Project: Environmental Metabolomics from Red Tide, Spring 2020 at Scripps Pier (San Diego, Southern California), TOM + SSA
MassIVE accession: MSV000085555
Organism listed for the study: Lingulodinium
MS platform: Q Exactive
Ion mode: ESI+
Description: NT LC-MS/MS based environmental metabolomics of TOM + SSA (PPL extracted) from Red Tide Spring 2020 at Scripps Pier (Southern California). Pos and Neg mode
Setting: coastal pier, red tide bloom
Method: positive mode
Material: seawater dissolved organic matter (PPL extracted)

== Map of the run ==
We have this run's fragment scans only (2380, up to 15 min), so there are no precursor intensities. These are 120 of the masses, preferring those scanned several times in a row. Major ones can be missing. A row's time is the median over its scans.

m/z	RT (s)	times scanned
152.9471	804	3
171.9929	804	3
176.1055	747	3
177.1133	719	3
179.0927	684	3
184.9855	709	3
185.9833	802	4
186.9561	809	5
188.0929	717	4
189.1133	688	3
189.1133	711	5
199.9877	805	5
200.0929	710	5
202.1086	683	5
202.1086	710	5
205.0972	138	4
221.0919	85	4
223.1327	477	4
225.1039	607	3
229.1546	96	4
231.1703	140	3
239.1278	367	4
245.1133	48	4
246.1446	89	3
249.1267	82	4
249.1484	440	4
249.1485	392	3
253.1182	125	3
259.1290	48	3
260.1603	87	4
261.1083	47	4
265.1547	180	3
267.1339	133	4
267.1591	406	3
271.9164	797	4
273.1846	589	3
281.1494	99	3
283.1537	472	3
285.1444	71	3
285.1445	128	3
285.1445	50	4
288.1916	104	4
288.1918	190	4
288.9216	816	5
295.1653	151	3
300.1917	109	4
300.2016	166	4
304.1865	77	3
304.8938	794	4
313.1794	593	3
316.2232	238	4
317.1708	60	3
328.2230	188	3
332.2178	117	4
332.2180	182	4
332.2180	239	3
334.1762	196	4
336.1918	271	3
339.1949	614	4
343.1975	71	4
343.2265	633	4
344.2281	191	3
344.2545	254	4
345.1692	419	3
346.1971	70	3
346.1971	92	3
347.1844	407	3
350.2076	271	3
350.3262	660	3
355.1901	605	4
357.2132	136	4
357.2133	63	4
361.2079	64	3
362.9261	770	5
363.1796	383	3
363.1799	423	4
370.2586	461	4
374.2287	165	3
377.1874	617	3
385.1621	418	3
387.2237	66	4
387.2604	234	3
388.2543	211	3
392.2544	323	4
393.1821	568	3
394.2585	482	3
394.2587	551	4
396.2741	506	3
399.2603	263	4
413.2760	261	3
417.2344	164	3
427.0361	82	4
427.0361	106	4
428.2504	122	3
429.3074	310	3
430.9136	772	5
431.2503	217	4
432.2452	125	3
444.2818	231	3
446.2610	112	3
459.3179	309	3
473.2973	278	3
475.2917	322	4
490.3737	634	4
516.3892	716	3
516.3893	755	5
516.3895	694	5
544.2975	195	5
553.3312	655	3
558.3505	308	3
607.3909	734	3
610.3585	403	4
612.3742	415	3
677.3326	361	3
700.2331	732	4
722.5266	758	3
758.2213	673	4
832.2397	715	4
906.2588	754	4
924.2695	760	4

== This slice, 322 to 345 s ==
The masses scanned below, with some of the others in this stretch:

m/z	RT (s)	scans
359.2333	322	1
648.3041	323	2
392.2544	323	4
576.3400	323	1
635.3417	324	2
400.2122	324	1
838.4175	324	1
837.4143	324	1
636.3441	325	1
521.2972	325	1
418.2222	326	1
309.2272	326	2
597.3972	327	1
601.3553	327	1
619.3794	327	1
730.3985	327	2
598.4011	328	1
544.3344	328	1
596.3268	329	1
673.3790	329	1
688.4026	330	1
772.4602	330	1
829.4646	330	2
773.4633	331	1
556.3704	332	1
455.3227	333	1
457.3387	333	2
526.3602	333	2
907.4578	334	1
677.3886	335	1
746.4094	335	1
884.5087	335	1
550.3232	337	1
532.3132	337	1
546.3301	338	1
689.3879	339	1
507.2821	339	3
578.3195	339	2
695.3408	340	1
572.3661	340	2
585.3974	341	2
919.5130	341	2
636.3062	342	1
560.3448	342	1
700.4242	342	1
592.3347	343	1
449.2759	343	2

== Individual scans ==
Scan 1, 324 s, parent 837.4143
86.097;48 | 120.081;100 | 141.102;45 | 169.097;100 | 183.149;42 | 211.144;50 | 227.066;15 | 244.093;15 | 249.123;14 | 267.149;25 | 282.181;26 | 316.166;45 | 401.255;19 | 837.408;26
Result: Ion C41H57N8O11+, likely [M+H]+ of C41H56N8O11; structure open. Estimated probability 0.94.

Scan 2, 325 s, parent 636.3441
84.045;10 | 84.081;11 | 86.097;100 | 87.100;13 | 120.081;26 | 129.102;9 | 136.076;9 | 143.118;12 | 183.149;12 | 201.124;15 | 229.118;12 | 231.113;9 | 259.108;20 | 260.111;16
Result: Tentative composition C30H47N6O9+. The selected precursor is its M+1 isotope peak. Estimated probability 0.68.

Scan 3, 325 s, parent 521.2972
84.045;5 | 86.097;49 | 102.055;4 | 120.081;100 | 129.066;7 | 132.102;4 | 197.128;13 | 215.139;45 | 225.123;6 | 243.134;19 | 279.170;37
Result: The ion is C26H41N4O7+. Estimated probability 0.99.

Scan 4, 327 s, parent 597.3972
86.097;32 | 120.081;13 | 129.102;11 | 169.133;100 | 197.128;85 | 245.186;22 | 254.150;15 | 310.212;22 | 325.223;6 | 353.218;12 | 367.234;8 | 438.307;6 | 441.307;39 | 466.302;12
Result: Ion C29H53N6O7+, likely [M+H]+ of C29H52N6O7; structure open. Estimated probability 0.97.

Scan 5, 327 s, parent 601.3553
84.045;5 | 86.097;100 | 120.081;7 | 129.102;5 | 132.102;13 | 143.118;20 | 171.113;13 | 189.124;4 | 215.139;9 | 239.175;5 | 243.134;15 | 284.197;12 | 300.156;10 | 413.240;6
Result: Assigned product ions: 243.134 C11H19N2O4+, 143.118 C7H15N2O+, 132.102 C6H14NO2+, 86.097 C5H12N+. Ion C27H49N6O9+, likely [M+H]+ of C27H48N6O9; structure open. Estimated probability 0.90. Likely class: Carboxylic acids and derivatives.

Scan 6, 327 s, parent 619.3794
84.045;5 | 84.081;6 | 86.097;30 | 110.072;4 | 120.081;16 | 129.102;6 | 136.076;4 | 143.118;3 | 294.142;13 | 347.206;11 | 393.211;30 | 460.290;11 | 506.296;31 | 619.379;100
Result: Appears at about the same time as scan 4, and together they fit one molecule, C29H52N6O7, as [M+H]+ there and [M+Na]+ here. That would make the ion C29H52N6NaO7+.

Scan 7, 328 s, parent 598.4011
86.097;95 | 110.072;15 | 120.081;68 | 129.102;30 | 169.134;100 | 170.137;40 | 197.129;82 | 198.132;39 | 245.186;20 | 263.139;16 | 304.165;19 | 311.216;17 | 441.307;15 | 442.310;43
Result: Ion C29H53N6O7+, likely [M+H]+ of C29H52N6O7; structure open. The selected precursor is its M+1 isotope peak. Estimated probability 0.83.

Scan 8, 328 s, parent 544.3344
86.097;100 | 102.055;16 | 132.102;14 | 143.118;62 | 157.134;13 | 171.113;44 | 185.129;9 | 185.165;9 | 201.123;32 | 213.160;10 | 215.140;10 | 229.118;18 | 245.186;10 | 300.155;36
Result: Peaks explained: 300.155 C13H22N3O5+, 229.118 C10H17N2O4+, 201.123 C9H17N2O3+, 171.113 C8H15N2O2+, 143.118 C7H15N2O+, 86.097 C5H12N+. Ion C25H46N5O8+, likely [M+H]+ of C25H45N5O8; structure open. Estimated probability 0.98.

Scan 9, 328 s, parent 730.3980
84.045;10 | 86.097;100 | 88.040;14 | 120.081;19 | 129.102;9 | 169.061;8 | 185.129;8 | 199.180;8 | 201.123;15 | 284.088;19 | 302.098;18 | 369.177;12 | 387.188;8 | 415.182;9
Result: By mass alone: 169.061 C7H9N2O3+, 88.040 C3H6NO2+, 86.097 C5H12N+, 84.045 C4H6NO+. Possible markers: 86.097 (leucine or isoleucine immonium).

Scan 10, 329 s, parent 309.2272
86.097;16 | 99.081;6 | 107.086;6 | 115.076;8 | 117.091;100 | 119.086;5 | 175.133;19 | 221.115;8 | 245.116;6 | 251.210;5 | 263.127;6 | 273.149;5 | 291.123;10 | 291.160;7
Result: By mass alone: 117.091 C6H13O2+, 107.086 C8H11+, 99.081 C6H11O+, 86.097 C5H12N+. Possible markers: 86.097 (leucine or isoleucine immonium).

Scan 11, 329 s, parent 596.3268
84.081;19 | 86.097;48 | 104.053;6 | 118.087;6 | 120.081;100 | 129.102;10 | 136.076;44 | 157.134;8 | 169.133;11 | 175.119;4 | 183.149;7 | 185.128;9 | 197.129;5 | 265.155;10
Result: By mass alone: 169.133 C9H17N2O+, 157.134 C8H17N2O+, 136.076 C8H10NO+, 86.097 C5H12N+, 84.081 C5H10N+. Possible markers: 136.076 (tyrosine immonium), 86.097 (leucine or isoleucine immonium), 84.081 (lysine or pipecolate immonium).

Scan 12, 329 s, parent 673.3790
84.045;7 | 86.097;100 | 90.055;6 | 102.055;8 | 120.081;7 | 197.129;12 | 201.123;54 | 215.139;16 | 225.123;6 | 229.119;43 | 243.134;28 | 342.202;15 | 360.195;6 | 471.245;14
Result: By mass alone: 102.055 C4H8NO2+, 90.055 C3H8NO2+, 86.097 C5H12N+, 84.045 C4H6NO+. Possible markers: 86.097 (leucine or isoleucine immonium).

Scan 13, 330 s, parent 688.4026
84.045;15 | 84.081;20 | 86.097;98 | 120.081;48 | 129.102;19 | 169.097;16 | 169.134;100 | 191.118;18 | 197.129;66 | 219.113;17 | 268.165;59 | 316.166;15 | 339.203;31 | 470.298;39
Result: Fragment formulas: 169.134 C9H17N2O+, 86.097 C5H12N+. Ion C34H54N7O8+, likely [M+H]+ of C34H53N7O8; structure open. Estimated probability 0.89.

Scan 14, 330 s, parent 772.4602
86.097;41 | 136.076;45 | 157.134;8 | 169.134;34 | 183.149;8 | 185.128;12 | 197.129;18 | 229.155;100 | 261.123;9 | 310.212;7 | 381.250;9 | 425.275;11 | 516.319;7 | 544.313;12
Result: Tentative composition C39H62N7O9+. Estimated probability 0.69.

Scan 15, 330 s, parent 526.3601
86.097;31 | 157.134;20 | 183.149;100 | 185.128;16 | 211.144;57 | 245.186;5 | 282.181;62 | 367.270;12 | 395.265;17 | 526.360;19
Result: Ion C26H48N5O6+, likely [M+H]+ of C26H47N5O6; structure open. Estimated probability 0.96.

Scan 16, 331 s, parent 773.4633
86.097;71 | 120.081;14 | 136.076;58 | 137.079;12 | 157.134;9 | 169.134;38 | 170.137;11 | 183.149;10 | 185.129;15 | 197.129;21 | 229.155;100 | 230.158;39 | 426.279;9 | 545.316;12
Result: By mass alone: 169.134 C9H17N2O+, 157.134 C8H17N2O+, 136.076 C8H10NO+, 86.097 C5H12N+. Possible markers: 136.076 (tyrosine immonium), 86.097 (leucine or isoleucine immonium).

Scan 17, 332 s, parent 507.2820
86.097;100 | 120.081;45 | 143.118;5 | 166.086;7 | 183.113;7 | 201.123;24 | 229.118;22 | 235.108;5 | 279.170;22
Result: Fragment formulas: 229.118 C10H17N2O4+, 201.123 C9H17N2O3+, 86.097 C5H12N+. Ion C25H39N4O7+, likely [M+H]+ of C25H38N4O7; structure open. Estimated probability 0.98.

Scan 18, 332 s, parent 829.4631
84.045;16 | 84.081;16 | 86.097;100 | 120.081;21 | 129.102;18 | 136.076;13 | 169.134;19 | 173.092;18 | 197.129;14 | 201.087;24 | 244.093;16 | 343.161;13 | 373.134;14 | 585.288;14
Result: Ion C37H65N8O13+, likely [M+H]+ of C37H64N8O13; structure open. Estimated probability 0.79.

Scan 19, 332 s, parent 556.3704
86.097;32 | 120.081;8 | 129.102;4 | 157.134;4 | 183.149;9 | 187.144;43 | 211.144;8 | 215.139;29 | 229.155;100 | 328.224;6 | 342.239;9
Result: Peaks explained: 229.155 C11H21N2O3+, 187.144 C9H19N2O2+, 86.097 C5H12N+. Ion C27H50N5O7+, likely [M+H]+ of C27H49N5O7; structure open. Estimated probability 0.95.

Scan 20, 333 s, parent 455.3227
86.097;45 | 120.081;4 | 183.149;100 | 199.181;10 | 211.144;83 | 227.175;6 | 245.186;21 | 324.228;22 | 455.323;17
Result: Assigned ions: 211.144 C11H19N2O2+, 183.149 C10H19N2O+, 86.097 C5H12N+. Ion C23H43N4O5+, likely [M+H]+ of C23H42N4O5; structure open. Estimated probability 0.97.
Ranked candidates for C23H42N4O5 [M+H]+: CC(C)CC(N)C(=O)N1CCCC1C(=O)NC(CC(C)C)C(=O)NC(CC(C)C)C(=O)O, p=0.09; CCC(C)C(N)C(=O)N1CCCC1C(=O)NC(C(=O)NC(C(=O)O)C(C)CC)C(C)CC (in silico), p=0.04; other, p=0.87

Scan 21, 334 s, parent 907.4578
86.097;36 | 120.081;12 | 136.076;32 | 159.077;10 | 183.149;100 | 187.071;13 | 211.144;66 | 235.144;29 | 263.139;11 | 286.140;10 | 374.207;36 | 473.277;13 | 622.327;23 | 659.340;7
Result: By mass alone: 159.077 C6H11N2O3+, 136.076 C8H10NO+, 86.097 C5H12N+. Possible markers: 136.076 (tyrosine immonium), 86.097 (leucine or isoleucine immonium).

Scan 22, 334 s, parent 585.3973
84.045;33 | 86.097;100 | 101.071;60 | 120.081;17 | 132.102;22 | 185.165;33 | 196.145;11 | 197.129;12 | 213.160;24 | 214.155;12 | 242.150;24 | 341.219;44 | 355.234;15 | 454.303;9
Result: Tentatively CC(C)CC(N)C(=O)NC(C(=O)NC(CCC(N)=O)C(=O)NC(CC(C)C)C(=O)NC(CC(C)C)C(=O)O)C(C)C or a related isomer (C28H52N6O7, [M+H]+). Estimated probability 0.51.

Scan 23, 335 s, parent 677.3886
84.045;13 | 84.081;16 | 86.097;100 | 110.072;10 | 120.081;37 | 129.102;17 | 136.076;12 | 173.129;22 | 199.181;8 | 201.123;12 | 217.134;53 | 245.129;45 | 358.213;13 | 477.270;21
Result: By mass alone: 173.129 C8H17N2O2+, 136.076 C8H10NO+, 110.072 C5H8N3+, 86.097 C5H12N+, 84.081 C5H10N+. Possible markers: 86.097 (leucine or isoleucine immonium), 84.081 (lysine or pipecolate immonium).

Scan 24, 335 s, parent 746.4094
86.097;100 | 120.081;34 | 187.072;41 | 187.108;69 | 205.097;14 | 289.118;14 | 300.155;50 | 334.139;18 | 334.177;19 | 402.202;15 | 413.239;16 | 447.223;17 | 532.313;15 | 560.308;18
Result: By mass alone: 86.097 C5H12N+. Possible markers: 86.097 (leucine or isoleucine immonium).

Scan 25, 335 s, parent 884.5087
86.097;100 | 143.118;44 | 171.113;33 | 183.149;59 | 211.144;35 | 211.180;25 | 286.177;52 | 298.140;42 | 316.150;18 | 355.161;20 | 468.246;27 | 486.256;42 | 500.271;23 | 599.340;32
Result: By mass alone: 171.113 C8H15N2O2+, 143.118 C7H15N2O+, 86.097 C5H12N+. Possible markers: 86.097 (leucine or isoleucine immonium).

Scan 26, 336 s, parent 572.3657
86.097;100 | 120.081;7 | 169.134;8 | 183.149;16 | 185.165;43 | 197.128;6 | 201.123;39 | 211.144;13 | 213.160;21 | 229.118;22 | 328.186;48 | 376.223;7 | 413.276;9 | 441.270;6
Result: Ion C27H50N5O8+, likely [M+H]+ of C27H49N5O8; structure open. Estimated probability 0.97.

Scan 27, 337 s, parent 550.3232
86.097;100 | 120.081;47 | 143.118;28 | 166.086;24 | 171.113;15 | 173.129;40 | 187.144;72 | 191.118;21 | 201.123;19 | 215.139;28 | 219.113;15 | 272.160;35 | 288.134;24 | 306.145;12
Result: Tentatively CC(C)CC(N)C(=O)NC(CC(C)C)C(=O)NC(C)C(=O)NC(Cc1ccccc1)C(=O)NC(CO)C(=O)O or a related isomer (C27H43N5O7, [M+H]+). Estimated probability 0.50.

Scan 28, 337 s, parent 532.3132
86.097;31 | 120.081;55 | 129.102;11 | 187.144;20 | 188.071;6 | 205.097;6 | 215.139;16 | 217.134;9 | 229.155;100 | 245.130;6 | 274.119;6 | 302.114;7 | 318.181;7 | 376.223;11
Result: Comes out with scan 27, and the two masses fit one molecule, C27H43N5O7, as [M+H]+ there and [M+H-H2O]+ here. So this ion is probably C27H42N5O6+.

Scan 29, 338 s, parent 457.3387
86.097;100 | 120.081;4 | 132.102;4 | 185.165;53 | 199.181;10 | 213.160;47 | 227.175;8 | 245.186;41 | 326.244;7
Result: Ion C23H45N4O5+, likely [M+H]+ of C23H44N4O5; structure open. Estimated probability 0.98.

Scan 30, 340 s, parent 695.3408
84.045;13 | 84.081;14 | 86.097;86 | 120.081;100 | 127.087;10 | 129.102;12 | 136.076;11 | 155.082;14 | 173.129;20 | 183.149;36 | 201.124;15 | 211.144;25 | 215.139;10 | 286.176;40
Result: Fragments: 286.176 C13H24N3O4+, 211.144 C11H19N2O2+, 201.124 C9H17N2O3+, 183.149 C10H19N2O+, 173.129 C8H17N2O2+, 86.097 C5H12N+. Ion C35H47N6O9+, likely [M+H]+ of C35H46N6O9; structure open. Estimated probability 0.98.
Ranked candidates for C35H46N6O9 [M+H]+: CC(C)CC(NC(=O)C1CCCN1C(=O)C(CC(=O)O)NC(=O)C(Cc1ccccc1)NC(=O)C(N)Cc1ccccc1)C(=O)NCC(=O)O (in silico), p=0.09; CCC(C)C(NC(=O)C1CCCN1C(=O)C(CC(=O)O)NC(=O)C(Cc1ccccc1)NC(=O)C(N)Cc1ccccc1)C(=O)NCC(=O)O (in silico), p=0.03; other, p=0.88

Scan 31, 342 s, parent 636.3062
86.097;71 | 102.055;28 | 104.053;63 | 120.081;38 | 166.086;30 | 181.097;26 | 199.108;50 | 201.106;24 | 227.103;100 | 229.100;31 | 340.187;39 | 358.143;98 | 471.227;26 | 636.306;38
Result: Ion C30H46N5O8S+, likely [M+H]+ of C30H45N5O8S; structure open. Estimated probability 0.99.
Ranked candidates for C30H45N5O8S [M+H]+: CCC(C)C(NC(=O)C(CCC(=O)O)NC(=O)C1CCCN1C(=O)C(N)CCSC)C(=O)NC(Cc1ccccc1)C(=O)O (in silico), p=0.10; other, p=0.90

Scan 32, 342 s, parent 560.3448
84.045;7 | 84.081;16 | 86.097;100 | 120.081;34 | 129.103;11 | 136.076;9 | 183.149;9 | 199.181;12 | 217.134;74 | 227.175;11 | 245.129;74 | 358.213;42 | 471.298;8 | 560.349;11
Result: Fragment formulas: 358.213 C20H28N3O3+, 245.129 C14H17N2O2+, 217.134 C13H17N2O+, 86.097 C5H12N+. Ion C29H46N5O6+, likely [M+H]+ of C29H45N5O6; structure open. Estimated probability 0.95.

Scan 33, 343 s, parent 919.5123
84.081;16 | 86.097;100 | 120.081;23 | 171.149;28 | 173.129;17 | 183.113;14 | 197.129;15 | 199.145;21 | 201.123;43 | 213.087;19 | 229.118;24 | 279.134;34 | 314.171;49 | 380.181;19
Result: Ion C44H71N8O13+, likely [M+H]+ of C44H70N8O13; structure open. Estimated probability 0.93.

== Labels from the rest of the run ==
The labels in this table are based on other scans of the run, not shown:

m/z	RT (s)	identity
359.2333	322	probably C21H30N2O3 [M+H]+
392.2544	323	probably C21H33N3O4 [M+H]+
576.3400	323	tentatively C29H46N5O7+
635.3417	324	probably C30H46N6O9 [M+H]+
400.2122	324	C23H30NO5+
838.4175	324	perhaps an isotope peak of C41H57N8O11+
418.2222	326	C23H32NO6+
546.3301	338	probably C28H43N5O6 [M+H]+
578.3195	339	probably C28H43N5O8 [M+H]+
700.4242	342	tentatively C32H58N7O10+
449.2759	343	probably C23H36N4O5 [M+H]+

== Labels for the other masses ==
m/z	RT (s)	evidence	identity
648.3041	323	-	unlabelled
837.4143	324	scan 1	probably C41H56N8O11 [M+H]+
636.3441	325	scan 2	perhaps an isotope peak of C30H47N6O9+
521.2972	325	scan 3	C26H41N4O7+
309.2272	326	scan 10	unlabelled
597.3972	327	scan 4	probably C29H52N6O7 [M+H]+
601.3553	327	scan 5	probably C27H48N6O9 [M+H]+
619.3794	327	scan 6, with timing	probably [M+Na]+ of the molecule that gives 597.3972 (C29H52N6O7)
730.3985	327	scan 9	unlabelled
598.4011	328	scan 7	perhaps an isotope peak of C29H53N6O7+
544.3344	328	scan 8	probably C25H45N5O8 [M+H]+
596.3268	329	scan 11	unlabelled
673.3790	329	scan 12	unlabelled
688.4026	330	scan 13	probably C34H53N7O8 [M+H]+
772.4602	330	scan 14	tentatively C39H62N7O9+
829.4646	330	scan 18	probably C37H64N8O13 [M+H]+
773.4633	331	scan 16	unlabelled
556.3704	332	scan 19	probably C27H49N5O7 [M+H]+
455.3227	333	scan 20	probably C23H42N4O5 [M+H]+
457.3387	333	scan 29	probably C23H44N4O5 [M+H]+
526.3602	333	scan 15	probably C26H47N5O6 [M+H]+
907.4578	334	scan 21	unlabelled
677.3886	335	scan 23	unlabelled
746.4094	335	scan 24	unlabelled
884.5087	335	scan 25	unlabelled
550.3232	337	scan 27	tentatively CC(C)CC(N)C(=O)NC(CC(C)C)C(=O)NC(C)C(=O)NC(Cc1ccccc1)C(=O)NC(CO)C(=O)O or an isomer, C27H43N5O7 [M+H]+
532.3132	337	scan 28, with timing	probably [M+H-H2O]+ of the molecule that gives 550.3232 (C27H43N5O7)
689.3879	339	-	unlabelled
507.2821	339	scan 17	probably C25H38N4O7 [M+H]+
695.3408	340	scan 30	probably C35H46N6O9 [M+H]+
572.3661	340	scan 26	probably C27H49N5O8 [M+H]+
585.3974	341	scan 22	tentatively CC(C)CC(N)C(=O)NC(C(=O)NC(CCC(N)=O)C(=O)NC(CC(C)C)C(=O)NC(CC(C)C)C(=O)O)C(C)C or an isomer, C28H52N6O7 [M+H]+
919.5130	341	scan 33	probably C44H70N8O13 [M+H]+
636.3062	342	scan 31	probably C30H45N5O8S [M+H]+
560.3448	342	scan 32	probably C29H45N5O6 [M+H]+
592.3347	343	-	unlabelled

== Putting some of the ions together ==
- At 327 s, 2 masses probably come from one molecule, C29H52N6O7: 597.3972 [M+H]+ and 619.3794 [M+Na]+.
- At 337 s, 2 masses probably come from one molecule, tentatively CC(C)CC(N)C(=O)NC(CC(C)C)C(=O)NC(C)C(=O)NC(Cc1ccccc1)C(=O)NC(CO)C(=O)O or an isomer (C27H43N5O7): 550.3232 [M+H]+ and 532.3132 [M+H-H2O]+.